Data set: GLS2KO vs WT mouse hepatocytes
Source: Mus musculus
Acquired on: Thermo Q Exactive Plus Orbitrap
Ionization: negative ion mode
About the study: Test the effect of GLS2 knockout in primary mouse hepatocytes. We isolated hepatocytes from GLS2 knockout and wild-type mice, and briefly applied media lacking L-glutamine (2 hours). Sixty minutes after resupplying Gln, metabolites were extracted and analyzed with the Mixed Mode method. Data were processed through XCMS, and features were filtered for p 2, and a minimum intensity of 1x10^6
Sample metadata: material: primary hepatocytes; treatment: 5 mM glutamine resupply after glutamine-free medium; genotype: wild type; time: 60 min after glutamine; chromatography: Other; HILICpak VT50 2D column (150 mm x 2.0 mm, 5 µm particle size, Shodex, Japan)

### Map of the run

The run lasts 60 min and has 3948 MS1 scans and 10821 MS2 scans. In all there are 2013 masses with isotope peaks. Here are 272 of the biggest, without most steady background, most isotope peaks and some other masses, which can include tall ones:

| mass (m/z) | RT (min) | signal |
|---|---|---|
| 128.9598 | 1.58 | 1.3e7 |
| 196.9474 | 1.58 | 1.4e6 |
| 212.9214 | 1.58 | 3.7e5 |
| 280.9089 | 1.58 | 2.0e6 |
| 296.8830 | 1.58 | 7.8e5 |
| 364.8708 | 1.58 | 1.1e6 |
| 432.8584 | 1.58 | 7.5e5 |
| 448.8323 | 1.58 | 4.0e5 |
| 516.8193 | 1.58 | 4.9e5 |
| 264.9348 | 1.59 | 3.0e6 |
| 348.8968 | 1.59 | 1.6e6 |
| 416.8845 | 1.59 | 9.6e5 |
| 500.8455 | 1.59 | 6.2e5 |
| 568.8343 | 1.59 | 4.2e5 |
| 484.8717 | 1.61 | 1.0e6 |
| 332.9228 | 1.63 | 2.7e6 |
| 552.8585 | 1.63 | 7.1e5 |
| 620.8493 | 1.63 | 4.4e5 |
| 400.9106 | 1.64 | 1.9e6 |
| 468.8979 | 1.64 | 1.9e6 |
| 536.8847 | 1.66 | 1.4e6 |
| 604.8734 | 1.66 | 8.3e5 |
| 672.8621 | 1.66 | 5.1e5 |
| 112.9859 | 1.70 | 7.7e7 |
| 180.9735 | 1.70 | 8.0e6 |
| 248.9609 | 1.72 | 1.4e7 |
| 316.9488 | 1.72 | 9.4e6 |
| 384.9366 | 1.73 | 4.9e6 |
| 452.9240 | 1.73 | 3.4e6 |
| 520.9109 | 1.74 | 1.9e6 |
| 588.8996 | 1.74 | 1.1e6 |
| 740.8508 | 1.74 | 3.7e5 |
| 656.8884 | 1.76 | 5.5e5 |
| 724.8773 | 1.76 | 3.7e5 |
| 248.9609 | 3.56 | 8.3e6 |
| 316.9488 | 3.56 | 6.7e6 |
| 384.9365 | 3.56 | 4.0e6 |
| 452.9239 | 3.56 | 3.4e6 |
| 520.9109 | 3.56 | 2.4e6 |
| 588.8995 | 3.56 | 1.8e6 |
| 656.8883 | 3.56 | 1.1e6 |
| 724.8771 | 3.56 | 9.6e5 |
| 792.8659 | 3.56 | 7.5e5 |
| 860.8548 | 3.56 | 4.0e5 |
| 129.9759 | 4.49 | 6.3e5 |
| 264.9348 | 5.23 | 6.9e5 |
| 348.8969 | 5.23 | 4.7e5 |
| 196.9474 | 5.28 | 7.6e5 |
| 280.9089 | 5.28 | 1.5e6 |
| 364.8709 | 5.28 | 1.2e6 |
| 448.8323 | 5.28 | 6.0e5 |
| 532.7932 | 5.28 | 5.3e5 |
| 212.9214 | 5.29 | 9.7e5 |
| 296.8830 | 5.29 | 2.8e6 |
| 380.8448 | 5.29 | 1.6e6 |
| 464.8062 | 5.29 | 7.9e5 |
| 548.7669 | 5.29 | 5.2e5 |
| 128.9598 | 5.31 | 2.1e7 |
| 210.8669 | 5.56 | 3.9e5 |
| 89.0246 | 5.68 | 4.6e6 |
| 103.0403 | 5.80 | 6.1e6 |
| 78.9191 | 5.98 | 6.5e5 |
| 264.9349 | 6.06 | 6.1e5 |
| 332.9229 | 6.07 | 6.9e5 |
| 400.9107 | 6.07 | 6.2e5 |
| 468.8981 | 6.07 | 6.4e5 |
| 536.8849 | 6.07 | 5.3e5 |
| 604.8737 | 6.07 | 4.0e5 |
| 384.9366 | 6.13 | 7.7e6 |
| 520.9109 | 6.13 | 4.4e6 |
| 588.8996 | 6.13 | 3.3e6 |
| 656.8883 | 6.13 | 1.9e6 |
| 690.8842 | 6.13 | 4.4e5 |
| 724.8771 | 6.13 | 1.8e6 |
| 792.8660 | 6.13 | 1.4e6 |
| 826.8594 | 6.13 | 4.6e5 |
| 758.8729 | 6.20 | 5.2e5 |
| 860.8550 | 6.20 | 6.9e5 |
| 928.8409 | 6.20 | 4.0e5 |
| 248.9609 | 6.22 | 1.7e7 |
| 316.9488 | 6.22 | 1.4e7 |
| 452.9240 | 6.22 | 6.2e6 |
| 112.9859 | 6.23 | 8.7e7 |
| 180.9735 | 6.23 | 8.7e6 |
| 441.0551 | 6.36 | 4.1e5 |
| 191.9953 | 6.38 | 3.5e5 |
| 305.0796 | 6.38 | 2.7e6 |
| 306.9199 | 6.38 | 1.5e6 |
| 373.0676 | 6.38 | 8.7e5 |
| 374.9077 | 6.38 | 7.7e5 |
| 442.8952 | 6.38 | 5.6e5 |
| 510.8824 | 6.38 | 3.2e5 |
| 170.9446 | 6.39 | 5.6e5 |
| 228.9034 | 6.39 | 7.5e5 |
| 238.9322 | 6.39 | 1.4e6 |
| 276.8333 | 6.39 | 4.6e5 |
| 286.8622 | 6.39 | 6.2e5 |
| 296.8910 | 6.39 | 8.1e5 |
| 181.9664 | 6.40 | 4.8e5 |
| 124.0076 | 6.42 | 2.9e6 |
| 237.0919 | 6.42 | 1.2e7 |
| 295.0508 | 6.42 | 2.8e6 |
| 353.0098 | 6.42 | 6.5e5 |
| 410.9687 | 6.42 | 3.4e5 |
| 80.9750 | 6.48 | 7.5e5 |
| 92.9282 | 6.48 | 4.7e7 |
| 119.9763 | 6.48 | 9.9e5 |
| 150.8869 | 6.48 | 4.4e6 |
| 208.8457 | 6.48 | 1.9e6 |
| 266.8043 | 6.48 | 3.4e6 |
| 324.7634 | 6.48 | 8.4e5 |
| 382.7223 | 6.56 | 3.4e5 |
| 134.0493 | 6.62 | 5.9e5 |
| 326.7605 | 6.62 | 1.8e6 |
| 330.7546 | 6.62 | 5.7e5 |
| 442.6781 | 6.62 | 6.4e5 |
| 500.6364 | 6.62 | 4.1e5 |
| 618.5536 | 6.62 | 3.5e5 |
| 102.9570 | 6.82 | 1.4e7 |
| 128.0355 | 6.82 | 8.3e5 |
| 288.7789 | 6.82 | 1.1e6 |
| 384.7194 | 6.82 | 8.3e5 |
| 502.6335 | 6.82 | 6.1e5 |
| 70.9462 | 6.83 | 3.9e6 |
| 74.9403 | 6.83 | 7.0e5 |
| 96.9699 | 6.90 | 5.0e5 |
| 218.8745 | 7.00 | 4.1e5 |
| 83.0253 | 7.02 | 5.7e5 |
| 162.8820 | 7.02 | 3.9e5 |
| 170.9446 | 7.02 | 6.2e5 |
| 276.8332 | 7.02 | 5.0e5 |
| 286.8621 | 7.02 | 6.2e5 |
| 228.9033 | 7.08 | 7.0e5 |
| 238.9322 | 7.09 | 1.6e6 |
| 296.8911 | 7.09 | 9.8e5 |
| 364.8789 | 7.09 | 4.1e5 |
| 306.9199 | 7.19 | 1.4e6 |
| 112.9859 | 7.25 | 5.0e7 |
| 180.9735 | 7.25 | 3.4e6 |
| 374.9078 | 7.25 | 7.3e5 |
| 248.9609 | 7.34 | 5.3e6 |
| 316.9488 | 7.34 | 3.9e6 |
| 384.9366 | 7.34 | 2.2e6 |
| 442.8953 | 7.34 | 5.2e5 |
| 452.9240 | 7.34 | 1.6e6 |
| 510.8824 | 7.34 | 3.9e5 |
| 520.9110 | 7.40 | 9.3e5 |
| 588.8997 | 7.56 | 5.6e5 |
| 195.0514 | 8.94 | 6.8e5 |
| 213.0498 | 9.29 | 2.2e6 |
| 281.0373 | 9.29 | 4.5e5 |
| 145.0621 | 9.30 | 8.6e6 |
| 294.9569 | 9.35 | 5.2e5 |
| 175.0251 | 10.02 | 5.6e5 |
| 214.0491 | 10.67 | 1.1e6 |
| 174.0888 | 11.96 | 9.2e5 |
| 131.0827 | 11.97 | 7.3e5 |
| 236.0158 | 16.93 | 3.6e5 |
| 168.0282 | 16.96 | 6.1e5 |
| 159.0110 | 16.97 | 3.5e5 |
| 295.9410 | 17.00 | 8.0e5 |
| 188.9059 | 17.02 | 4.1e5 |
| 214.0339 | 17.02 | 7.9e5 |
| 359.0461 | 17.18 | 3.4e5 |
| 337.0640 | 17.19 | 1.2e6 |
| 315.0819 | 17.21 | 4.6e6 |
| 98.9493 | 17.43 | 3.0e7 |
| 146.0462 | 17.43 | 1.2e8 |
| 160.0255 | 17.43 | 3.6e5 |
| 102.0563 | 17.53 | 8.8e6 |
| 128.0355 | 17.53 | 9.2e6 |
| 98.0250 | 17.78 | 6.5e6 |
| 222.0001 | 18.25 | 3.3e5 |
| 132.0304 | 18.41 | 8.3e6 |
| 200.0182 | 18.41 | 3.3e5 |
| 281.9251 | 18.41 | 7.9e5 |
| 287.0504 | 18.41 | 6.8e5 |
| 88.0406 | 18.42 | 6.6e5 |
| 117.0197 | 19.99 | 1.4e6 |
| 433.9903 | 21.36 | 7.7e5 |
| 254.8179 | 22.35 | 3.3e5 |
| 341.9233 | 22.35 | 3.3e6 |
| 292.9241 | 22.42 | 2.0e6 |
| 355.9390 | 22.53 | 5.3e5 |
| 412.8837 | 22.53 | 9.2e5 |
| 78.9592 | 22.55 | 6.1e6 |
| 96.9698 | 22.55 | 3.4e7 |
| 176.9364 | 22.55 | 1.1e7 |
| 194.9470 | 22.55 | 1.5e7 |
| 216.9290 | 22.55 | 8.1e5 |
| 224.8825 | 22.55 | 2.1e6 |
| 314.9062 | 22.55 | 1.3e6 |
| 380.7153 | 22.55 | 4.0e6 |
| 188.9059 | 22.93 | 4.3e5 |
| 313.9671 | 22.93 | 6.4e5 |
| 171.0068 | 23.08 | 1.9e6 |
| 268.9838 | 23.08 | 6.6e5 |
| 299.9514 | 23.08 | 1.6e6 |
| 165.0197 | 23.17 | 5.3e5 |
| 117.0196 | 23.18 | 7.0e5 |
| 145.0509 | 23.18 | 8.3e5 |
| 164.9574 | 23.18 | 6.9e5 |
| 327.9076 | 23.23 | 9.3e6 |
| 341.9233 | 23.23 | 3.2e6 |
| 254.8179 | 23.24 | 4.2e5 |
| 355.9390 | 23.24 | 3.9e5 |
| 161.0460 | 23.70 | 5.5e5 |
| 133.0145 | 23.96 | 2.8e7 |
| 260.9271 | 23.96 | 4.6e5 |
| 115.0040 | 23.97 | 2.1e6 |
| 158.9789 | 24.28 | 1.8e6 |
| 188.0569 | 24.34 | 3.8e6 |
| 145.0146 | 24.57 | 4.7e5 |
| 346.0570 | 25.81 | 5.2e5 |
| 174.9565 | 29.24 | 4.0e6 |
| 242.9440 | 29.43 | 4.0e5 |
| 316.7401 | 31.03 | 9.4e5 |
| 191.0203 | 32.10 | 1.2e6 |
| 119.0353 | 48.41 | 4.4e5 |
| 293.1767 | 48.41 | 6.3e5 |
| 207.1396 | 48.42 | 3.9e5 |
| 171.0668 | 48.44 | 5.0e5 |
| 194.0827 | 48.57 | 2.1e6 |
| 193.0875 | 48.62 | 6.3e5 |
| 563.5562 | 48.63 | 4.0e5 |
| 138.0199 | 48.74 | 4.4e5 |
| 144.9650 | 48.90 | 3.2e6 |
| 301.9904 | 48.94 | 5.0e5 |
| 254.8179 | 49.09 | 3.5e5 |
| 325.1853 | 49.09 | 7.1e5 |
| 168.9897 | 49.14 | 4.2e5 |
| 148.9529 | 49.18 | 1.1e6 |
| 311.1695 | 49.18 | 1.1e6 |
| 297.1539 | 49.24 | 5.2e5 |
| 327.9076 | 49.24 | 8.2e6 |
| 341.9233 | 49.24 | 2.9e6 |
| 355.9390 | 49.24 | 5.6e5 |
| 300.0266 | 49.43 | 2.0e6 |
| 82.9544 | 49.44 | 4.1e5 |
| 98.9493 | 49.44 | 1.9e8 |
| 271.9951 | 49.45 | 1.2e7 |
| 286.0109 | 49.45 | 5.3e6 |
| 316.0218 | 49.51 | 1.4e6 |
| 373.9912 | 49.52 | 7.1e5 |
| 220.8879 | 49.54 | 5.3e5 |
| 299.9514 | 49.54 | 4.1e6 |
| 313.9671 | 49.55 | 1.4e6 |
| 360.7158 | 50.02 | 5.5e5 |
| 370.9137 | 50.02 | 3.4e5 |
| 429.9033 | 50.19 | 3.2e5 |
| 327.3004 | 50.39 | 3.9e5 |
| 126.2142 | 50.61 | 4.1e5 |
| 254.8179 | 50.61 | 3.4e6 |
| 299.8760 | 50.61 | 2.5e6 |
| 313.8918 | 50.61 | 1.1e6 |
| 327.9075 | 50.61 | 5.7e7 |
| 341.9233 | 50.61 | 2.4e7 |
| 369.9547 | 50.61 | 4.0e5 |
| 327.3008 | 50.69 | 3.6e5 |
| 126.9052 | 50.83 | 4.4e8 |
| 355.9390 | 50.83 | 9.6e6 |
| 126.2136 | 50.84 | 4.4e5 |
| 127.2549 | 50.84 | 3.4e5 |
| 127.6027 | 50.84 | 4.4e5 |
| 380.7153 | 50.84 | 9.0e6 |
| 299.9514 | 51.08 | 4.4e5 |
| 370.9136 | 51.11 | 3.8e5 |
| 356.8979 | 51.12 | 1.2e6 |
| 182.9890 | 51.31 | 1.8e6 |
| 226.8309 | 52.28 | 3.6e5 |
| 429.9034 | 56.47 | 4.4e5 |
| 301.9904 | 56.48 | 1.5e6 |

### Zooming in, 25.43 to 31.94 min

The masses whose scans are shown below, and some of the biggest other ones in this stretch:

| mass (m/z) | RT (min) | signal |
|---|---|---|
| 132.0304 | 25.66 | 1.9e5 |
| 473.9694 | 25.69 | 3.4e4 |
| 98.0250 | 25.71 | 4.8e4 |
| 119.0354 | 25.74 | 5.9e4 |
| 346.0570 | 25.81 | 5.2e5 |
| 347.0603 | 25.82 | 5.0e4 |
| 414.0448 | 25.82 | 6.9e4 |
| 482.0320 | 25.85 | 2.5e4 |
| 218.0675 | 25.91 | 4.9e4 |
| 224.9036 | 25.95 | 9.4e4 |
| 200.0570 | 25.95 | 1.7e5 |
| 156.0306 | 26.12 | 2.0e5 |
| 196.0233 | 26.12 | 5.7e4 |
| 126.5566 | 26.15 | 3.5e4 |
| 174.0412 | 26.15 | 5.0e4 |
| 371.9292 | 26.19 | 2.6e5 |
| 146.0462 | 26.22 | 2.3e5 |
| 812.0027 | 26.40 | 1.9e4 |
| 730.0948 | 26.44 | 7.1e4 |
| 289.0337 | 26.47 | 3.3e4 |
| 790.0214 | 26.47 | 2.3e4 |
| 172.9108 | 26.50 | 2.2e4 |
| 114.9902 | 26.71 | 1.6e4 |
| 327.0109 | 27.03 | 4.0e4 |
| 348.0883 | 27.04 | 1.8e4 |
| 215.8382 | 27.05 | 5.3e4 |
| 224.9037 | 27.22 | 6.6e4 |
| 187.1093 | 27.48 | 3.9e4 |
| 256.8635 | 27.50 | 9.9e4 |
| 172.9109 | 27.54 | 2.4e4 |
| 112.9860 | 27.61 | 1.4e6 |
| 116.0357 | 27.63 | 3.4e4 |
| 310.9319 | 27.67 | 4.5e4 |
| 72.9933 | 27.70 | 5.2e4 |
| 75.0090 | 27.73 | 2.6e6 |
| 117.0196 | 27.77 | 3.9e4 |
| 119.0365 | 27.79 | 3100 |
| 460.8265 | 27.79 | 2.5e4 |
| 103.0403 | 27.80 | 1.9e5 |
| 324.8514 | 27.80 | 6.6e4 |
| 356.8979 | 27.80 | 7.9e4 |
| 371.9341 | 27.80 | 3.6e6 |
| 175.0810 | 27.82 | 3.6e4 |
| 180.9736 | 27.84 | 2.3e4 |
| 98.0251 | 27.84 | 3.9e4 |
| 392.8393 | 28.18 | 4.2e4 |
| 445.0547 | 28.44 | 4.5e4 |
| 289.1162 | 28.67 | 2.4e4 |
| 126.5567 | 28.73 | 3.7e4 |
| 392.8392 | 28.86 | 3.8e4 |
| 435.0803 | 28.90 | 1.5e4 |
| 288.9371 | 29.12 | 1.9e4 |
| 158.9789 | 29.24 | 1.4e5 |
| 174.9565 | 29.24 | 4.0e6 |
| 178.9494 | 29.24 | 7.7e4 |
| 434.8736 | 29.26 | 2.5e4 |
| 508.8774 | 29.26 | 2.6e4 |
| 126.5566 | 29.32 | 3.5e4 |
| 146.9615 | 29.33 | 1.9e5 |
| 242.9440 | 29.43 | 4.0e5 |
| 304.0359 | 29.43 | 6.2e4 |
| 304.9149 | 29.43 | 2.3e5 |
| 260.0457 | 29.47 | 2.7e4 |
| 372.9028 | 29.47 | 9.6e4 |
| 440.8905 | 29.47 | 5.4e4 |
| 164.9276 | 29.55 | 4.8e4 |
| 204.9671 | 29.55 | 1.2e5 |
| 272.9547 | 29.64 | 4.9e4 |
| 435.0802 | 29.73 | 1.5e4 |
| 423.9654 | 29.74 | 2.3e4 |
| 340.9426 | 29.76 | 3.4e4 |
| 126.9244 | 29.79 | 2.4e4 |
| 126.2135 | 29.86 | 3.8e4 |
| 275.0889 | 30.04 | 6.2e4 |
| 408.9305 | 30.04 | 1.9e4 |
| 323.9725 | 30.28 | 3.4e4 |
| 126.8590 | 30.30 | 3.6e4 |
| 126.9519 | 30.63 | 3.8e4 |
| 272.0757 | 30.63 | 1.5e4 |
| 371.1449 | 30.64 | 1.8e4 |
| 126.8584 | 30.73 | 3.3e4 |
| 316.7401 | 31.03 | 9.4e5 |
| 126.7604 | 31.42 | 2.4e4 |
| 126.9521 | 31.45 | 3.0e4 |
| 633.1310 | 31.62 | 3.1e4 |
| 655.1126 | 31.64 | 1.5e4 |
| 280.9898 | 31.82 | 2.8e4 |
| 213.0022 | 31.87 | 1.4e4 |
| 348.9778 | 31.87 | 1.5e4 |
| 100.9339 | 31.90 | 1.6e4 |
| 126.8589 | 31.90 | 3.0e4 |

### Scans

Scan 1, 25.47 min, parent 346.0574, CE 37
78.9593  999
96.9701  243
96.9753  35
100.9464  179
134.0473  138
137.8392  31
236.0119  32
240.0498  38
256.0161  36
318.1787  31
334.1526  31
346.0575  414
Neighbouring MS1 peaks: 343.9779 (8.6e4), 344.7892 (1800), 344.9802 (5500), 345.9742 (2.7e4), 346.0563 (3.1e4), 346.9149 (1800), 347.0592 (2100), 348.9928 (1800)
Likely adenosine 5'-monophosphate, Nc1ncnc2c1ncn2C1OC(COP(=O)(O)O)C(O)C1O (C10H14N5O7P, [M-H]-). (p = 0.83). Likely class: Purine nucleotides.
Assigned peaks: m/z 346.0575 precursor | m/z 96.9701 H2O4P- dihydrogen phosphate | m/z 78.9593 O3P- metaphosphate
Ranked candidates for C10H14N5O7P [M-H]-: 83% adenosine 5'-monophosphate, Nc1ncnc2c1ncn2C1OC(COP(=O)(O)O)C(O)C1O | 17% other

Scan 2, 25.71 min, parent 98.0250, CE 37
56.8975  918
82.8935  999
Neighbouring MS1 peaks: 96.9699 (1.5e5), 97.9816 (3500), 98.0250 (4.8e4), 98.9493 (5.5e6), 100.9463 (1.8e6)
Ion formula probably C4H4NO2-. Another ion of the same compound would help confirm this. Some main peaks are unassigned, so the spectrum may be mixed.

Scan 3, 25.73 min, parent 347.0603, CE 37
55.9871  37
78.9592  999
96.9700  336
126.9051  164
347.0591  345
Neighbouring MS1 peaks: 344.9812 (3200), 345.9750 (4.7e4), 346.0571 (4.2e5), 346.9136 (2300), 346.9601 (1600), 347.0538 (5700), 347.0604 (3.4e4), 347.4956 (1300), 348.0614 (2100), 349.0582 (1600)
Reads as inorganic or metal-containing ion. This scan alone may not settle the call. (p = 0.78)

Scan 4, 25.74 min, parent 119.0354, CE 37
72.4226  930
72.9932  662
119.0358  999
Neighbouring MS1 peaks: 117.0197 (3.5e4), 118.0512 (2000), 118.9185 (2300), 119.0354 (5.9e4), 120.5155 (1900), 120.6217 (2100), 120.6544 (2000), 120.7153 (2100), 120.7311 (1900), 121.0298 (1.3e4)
The ion is C4H7O4-. This scan alone may not settle the call.

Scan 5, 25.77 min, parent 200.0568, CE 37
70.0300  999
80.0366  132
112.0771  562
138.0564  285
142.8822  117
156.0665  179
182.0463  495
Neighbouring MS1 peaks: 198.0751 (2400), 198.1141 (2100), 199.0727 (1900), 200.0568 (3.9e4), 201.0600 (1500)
Likely formula C8H11NO5 ([M-H]-, ion C8H10NO5-). (p = 0.99). Likely class: Carboxylic acids and derivatives.
Assigned peaks: m/z 182.0463 C8H8NO4- (H2O lost) | m/z 156.0665 C7H10NO3- (CO2 lost) | m/z 138.0564 C7H8NO2- (CH2O3 lost) | m/z 112.0771 C6H10NO- (C2O4 lost) | m/z 70.0300 C3H4NO- (C5H6O4 lost)
Ranked candidates for C8H11NO5 [M-H]-: 35% 2-(prop-2-enoylamino)pentanedioic acid, C=CC(=O)NC(CCC(=O)O)C(=O)O | 4% 4-(3-carboxypropylamino)-4-oxobut-2-enoic acid, O=C(O)C=CC(=O)NCCCC(=O)O | 61% other

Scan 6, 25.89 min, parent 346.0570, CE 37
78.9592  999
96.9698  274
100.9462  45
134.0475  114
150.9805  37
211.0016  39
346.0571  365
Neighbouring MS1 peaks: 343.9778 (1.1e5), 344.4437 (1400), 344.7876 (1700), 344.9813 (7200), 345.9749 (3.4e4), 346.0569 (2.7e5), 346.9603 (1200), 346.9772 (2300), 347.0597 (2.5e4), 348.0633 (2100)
[M-H]-, C10H14N5O7P, Nc1ncnc2c1ncn2C1OC(COP(=O)(O)O)C(O)C1O, adenosine 5'-monophosphate [level 2] Alternative with the same formula: 3'-AMP (Nc1ncnc2c1ncn2C1OC(CO)C(OP(=O)(O)O)C1O).
Assigned peaks: m/z 346.0571 precursor | m/z 150.9805 C3H4O5P- (C7H9N5O2 lost) | m/z 134.0475 C5H4N5- | m/z 96.9698 H2O4P- | m/z 78.9592 O3P-

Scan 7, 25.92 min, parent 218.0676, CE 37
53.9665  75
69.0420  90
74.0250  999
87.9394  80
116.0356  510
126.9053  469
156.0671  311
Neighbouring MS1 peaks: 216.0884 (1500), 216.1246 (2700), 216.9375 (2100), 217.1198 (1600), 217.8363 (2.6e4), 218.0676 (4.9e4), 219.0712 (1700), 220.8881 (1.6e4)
Likely formula C8H13NO6 ([M-H]-, ion C8H12NO6-). (p = 0.98). Likely class: Carboxylic acids and derivatives.
Assigned peaks: m/z 156.0671 C7H10NO3- (CH2O3 lost) | m/z 116.0356 C4H6NO3- (C4H6O3 lost) | m/z 74.0250 C2H4NO2- (C6H8O4 lost)
Ranked candidates for C8H13NO6 [M-H]-: 13% CC(O)(CC(=O)O)CC(=O)NCC(=O)O | 87% other

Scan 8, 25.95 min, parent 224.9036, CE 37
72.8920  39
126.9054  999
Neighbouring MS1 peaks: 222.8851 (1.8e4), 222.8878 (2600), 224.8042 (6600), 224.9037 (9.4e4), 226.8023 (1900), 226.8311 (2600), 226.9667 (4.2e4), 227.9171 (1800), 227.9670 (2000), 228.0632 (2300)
Reads as inorganic or metal-containing ion. (p = 0.65)

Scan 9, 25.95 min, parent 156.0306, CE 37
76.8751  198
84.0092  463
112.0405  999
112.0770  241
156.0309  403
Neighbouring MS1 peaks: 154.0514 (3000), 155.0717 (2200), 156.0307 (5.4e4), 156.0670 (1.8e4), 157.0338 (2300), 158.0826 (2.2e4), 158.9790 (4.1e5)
Likely formula C6H7NO4 ([M-H]-, ion C6H6NO4-). (p = 0.83).
Assigned peaks: m/z 156.0309 precursor | m/z 112.0405 C5H6NO2- (CO2 lost) | m/z 84.0092 C3H2NO2- (C3H4O2 lost)
Ranked candidates for C6H7NO4 [M-H]-: 13% 3-(2-oxo-3H-1,3-oxazol-5-yl)propanoic acid, O=C(O)CCc1c[nH]c(=O)o1 | 7% 3,4-dioxopiperidine-2-carboxylic acid, O=C1CCNC(C(=O)O)C1=O | 6% 2-Aminomuconic acid, NC(=CC=CC(=O)O)C(=O)O | 74% other

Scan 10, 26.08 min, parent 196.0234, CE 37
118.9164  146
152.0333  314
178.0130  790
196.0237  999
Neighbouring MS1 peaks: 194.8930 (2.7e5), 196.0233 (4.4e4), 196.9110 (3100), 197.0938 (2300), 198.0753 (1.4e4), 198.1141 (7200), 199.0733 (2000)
Likely formula C6H9NO5 ([M+Na-2H]-, ion C6H7NNaO5-). (p = 0.90). Likely class: Carboxylic acids and derivatives. Another ion of the same compound would help confirm this.
Assigned peaks: m/z 196.0237 precursor | m/z 178.0130 C6H5NNaO4- (H2O lost) | m/z 152.0333 C5H7NNaO3- (CO2 lost)

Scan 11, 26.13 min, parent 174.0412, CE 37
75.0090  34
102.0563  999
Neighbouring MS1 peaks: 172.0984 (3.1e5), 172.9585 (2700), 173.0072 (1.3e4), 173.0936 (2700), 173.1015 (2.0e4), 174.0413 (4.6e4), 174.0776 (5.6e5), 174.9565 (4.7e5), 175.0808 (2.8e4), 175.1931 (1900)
Appears at about the same time as scan 10, and the two masses fit one molecule, C6H9NO5, as [M+Na-2H]- there and [M-H]- here. That would make the ion C6H8NO5-.
Assigned peaks: m/z 102.0563 C4H8NO2- (C2O3 lost)

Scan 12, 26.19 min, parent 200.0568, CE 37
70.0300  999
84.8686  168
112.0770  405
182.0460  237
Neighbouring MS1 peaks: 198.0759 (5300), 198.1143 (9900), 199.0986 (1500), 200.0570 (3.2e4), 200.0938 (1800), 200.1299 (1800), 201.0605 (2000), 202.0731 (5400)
Likely formula C8H11NO5 ([M-H]-, ion C8H10NO5-). (p = 0.99). Likely class: Carboxylic acids and derivatives.
Assigned peaks: m/z 182.0460 C8H8NO4- (H2O lost) | m/z 112.0770 C6H10NO- (C2O4 lost) | m/z 70.0300 C3H4NO- (C5H6O4 lost)
Ranked candidates for C8H11NO5 [M-H]-: 13% 2-(prop-2-enoylamino)pentanedioic acid, C=CC(=O)NC(CCC(=O)O)C(=O)O | 3% 4-(3-carboxypropylamino)-4-oxobut-2-enoic acid, O=C(O)C=CC(=O)NCCCC(=O)O | 84% other

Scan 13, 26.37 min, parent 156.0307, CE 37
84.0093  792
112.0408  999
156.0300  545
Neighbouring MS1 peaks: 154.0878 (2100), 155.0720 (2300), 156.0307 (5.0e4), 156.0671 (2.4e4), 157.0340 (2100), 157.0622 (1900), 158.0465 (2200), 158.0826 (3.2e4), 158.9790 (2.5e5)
Likely formula C6H7NO4 ([M-H]-, ion C6H6NO4-). (p = 0.90).
Assigned peaks: m/z 156.0300 precursor | m/z 112.0408 C5H6NO2- (CO2 lost) | m/z 84.0093 C3H2NO2- (C3H4O2 lost)

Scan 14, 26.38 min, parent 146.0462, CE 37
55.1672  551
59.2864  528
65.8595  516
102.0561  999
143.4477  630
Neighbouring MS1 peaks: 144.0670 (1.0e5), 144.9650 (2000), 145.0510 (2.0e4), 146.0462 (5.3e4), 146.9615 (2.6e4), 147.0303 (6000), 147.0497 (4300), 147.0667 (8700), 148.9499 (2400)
Ion formula probably C5H8NO4-. Another ion of the same compound would help confirm this. Some main peaks are unassigned, so the spectrum may be mixed.

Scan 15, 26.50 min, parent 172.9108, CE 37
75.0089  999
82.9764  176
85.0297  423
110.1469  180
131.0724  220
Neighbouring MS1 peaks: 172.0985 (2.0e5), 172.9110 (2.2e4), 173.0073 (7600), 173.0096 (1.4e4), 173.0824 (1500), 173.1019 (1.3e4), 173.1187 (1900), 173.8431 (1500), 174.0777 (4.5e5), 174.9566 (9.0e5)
No formula scored well. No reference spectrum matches. The spectrum may be mixed.

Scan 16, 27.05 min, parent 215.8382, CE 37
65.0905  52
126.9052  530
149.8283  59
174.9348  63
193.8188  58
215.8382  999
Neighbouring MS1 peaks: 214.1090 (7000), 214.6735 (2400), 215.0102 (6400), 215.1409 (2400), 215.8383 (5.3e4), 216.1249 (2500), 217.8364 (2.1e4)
Reads as inorganic or metal-containing ion. (p = 0.65)

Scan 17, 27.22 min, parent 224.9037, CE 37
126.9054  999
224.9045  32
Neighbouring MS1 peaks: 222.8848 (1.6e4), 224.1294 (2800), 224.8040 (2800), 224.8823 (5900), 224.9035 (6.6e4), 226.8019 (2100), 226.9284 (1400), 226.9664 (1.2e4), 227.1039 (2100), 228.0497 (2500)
Reads as inorganic or metal-containing ion. (p = 0.65)

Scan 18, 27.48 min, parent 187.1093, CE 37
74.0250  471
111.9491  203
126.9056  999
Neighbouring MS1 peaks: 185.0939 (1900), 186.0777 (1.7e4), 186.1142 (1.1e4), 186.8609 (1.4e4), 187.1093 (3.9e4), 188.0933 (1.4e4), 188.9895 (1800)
Likely formula C8H16N2O3 ([M-H]-, ion C8H15N2O3-). Some main peaks are unassigned, so the spectrum may be mixed.

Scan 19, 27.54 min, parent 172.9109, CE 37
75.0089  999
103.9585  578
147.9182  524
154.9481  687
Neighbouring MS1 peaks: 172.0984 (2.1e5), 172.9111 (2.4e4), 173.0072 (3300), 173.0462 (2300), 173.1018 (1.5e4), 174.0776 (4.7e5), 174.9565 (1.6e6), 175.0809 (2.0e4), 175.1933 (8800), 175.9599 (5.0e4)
Reads as inorganic or metal-containing ion. (p = 0.65)

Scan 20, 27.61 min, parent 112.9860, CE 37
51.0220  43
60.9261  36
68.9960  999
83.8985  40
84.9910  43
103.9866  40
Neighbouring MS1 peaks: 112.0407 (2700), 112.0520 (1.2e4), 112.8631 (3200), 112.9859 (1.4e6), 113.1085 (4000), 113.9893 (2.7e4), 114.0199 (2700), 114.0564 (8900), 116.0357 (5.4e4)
Likely formula C2HF3O2 ([M-H]-, ion C2F3O2-). This scan alone may not settle the call. (p = 0.93).
Assigned peaks: m/z 84.9910 CF3O- (CO lost) | m/z 68.9960 CF3- (CO2 lost)
Ranked candidates for C2HF3O2 [M-H]-: 44% Trifluoroacetic acid, O=C(O)C(F)(F)F | 19% 2,2-difluoro-2-hydroxyacetyl fluoride, O=C(F)C(O)(F)F | 37% other

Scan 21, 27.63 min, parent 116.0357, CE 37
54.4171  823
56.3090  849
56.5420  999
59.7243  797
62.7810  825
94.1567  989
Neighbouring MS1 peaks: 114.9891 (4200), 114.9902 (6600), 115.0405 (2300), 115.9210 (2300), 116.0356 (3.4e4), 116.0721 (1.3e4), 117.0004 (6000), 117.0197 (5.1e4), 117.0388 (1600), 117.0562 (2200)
Ion formula probably C4H6NO3-. This scan alone may not settle the call. Some main peaks are unassigned, so the spectrum may be mixed.

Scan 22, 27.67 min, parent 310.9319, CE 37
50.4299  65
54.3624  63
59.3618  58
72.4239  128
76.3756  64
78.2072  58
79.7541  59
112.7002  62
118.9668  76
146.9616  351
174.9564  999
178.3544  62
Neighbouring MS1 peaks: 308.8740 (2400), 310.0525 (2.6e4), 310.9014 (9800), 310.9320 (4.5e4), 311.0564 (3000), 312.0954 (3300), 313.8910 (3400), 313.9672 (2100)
Reads as inorganic or metal-containing ion. (p = 0.80)

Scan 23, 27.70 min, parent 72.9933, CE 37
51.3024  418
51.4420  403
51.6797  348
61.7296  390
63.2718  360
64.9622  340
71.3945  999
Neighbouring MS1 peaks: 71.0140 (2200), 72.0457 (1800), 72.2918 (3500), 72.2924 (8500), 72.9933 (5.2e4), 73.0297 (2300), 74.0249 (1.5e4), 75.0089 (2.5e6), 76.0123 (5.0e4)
Ion formula probably C2HO3-. May be an in-source fragment. Some main peaks are unassigned, so the spectrum may be mixed.

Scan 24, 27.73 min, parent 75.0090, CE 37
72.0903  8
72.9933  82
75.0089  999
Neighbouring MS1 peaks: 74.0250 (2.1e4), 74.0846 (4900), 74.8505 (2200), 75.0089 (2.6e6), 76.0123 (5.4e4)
Likely formula C2H4O3 ([M-H]-, ion C2H3O3-).

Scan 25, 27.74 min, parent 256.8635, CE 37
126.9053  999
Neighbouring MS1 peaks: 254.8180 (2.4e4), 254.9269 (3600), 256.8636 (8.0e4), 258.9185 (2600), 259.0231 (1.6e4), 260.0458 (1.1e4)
Reads as inorganic or metal-containing ion. (p = 0.65)

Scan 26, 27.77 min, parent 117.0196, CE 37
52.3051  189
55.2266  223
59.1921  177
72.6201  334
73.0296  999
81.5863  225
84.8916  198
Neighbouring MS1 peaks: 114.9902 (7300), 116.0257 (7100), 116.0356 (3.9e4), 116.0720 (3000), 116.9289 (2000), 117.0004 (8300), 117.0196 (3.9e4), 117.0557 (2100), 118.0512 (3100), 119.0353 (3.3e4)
The ion is C4H5O4-. This scan alone may not settle the call.

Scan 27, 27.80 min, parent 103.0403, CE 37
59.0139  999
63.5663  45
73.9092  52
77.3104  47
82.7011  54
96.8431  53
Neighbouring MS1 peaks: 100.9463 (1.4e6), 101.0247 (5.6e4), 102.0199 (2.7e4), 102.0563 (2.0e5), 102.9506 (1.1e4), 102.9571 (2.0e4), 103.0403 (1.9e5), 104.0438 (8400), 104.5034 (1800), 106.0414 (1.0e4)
The ion is C4H7O3-. This scan alone may not settle the call. (p = 0.98).
Assigned peaks: m/z 59.0139 C2H3O2- (C2H4O lost)

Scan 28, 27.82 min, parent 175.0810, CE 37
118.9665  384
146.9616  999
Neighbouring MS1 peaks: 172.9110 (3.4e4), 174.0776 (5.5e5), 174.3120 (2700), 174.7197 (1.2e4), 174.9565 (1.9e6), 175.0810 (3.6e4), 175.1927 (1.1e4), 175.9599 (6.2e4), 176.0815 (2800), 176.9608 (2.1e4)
The ion is C7H12NO4-. What was isolated is the M+1 isotope of that ion. The spectrum may be mixed.

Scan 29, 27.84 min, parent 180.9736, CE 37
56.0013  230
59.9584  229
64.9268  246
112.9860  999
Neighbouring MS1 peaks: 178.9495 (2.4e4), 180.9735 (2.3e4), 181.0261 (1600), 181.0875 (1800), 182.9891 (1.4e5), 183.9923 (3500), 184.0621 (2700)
Reads as inorganic or metal-containing ion. (p = 0.65)

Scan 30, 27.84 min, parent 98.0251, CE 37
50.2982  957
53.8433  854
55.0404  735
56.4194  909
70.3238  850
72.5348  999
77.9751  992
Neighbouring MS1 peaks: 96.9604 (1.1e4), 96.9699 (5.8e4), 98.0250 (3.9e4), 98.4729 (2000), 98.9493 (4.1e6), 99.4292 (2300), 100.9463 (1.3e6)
Ion formula probably C4H4NO2-. Another ion of the same compound would help confirm this. Some main peaks are unassigned, so the spectrum may be mixed.

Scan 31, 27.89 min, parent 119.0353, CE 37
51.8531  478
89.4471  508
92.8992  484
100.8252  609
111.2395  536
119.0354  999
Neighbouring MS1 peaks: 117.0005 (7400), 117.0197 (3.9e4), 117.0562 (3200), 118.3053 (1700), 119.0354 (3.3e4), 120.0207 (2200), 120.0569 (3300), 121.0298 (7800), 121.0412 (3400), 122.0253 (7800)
The ion is C4H7O4-. This scan alone may not settle the call. Some main peaks are unassigned, so the spectrum may be mixed.

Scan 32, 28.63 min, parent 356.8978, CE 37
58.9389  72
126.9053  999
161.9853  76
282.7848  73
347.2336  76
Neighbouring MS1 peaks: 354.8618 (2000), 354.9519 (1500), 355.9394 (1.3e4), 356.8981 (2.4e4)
Reads as inorganic or metal-containing ion. (p = 0.65)

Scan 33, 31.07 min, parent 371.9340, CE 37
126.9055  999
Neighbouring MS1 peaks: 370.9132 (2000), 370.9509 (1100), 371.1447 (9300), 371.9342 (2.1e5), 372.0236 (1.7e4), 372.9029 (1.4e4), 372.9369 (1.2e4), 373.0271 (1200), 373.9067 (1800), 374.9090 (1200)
Reads as inorganic or metal-containing ion. (p = 0.65)

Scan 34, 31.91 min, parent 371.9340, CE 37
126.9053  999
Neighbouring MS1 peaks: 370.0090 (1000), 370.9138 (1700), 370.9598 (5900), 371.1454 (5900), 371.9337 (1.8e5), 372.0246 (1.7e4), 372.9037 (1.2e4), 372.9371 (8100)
Reads as inorganic or metal-containing ion. (p = 0.65)

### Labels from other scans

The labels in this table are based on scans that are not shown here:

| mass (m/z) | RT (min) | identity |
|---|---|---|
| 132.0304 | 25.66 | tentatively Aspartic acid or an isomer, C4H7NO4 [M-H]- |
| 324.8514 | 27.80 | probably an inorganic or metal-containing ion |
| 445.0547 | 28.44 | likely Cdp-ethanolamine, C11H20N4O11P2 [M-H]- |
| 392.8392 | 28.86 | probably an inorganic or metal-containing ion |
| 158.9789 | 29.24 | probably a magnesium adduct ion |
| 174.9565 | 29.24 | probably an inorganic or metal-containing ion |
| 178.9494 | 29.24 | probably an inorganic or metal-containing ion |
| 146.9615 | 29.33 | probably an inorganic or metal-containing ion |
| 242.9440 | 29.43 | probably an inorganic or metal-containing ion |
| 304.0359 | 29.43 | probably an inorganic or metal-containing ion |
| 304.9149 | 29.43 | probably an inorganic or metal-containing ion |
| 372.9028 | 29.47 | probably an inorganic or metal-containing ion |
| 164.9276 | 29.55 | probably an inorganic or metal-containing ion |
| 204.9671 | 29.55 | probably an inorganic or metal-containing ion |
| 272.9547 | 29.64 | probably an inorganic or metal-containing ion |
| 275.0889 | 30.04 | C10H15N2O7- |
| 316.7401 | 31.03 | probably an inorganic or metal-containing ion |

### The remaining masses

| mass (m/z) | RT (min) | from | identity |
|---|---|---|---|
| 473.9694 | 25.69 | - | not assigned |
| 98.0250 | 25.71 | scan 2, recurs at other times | tentatively C4H4NO2- (the spectrum may be mixed) (perhaps background, or a peak's tail) |
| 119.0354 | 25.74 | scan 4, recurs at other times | probably C4H7O4- (perhaps background, or a peak's tail) |
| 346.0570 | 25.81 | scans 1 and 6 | likely adenosine 5'-monophosphate, C10H14N5O7P [M-H]- |
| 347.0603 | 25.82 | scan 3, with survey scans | probably an isotope peak of 346.0570 |
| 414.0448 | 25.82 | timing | probably [M-H+HCOONa]- of the molecule that gives 346.0570 (likely adenosine 5'-monophosphate) |
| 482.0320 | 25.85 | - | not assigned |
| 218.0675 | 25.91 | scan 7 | probably C8H13NO6 [M-H]- |
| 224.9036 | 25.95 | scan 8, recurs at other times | probably an inorganic or metal-containing ion (perhaps background, or a peak's tail) |
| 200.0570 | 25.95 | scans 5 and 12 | probably C8H11NO5 [M-H]- |
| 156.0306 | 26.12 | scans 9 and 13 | probably C6H7NO4 [M-H]- |
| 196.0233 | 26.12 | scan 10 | probably C6H9NO5 [M+Na-2H]- |
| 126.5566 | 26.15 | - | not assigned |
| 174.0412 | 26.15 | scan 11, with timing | probably [M-H]- of the molecule that gives 196.0233 (C6H9NO5) |
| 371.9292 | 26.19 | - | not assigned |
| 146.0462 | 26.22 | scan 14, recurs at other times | tentatively C5H8NO4- (the spectrum may be mixed) (perhaps background, or a peak's tail) |
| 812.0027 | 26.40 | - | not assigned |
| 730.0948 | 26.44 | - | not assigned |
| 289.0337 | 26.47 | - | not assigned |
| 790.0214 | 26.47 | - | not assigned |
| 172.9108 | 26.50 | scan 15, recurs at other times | not assigned (perhaps background, or a peak's tail) |
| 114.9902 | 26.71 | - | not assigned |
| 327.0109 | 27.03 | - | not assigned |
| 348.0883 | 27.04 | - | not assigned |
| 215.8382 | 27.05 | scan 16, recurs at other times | probably an inorganic or metal-containing ion (perhaps background, or a peak's tail) |
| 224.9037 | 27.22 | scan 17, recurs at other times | probably an inorganic or metal-containing ion (perhaps background, or a peak's tail) |
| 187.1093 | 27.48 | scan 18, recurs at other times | probably C8H16N2O3 [M-H]- (the spectrum may be mixed) (perhaps background, or a peak's tail) |
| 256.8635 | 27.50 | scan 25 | probably an inorganic or metal-containing ion |
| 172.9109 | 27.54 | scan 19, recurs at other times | probably an inorganic or metal-containing ion (perhaps background, or a peak's tail) |
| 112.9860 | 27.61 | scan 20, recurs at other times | probably C2HF3O2 [M-H]- (perhaps background, or a peak's tail) |
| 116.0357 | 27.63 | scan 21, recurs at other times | tentatively C4H6NO3- (the spectrum may be mixed) (perhaps background, or a peak's tail) |
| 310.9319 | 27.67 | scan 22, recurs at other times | probably an inorganic or metal-containing ion (perhaps background, or a peak's tail) |
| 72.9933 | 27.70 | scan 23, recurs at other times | tentatively C2HO3- (the spectrum may be mixed) (perhaps background, or a peak's tail) |
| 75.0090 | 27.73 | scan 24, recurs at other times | probably C2H4O3 [M-H]- (perhaps background, or a peak's tail) |
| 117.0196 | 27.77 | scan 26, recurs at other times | probably C4H5O4- (perhaps background, or a peak's tail) |
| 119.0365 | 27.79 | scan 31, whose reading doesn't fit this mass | not assigned |
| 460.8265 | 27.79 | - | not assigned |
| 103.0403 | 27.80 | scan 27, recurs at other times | probably C4H7O3- (perhaps background, or a peak's tail) |
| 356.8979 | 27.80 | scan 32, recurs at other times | probably an inorganic or metal-containing ion (perhaps background, or a peak's tail) |
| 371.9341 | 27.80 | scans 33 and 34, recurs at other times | probably an inorganic or metal-containing ion (perhaps background, or a peak's tail) |
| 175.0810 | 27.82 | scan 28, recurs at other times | perhaps an isotope peak of C7H12NO4- (perhaps background, or a peak's tail) |
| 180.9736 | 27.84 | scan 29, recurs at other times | probably an inorganic or metal-containing ion (perhaps background, or a peak's tail) |
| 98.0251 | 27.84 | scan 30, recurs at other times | tentatively C4H4NO2- (the spectrum may be mixed) (perhaps background, or a peak's tail) |
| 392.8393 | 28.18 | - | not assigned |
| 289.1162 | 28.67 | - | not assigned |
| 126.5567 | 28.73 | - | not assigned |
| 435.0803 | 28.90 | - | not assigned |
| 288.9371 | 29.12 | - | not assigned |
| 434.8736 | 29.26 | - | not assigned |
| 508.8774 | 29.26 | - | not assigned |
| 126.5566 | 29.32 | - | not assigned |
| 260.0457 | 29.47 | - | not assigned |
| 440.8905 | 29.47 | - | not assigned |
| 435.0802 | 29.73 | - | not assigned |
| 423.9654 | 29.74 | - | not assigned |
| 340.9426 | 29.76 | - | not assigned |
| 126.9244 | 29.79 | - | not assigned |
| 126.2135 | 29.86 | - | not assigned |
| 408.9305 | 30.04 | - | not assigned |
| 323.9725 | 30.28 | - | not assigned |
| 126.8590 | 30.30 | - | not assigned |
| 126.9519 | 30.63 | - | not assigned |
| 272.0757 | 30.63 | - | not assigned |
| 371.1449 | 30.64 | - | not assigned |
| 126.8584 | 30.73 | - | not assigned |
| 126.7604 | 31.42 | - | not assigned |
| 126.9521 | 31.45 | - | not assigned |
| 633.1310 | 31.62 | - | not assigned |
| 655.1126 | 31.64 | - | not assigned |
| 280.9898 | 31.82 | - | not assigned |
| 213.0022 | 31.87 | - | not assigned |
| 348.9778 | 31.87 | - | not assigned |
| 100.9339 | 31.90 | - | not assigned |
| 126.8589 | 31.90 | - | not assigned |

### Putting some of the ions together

- At 25.81 min, 2 masses probably come from one molecule, likely adenosine 5'-monophosphate (C10H14N5O7P): 346.0570 [M-H]- and 414.0448 [M-H+HCOONa]-.
- At 26.12 min, 2 masses probably come from one molecule, C6H9NO5: 196.0233 [M+Na-2H]- and 174.0412 [M-H]-.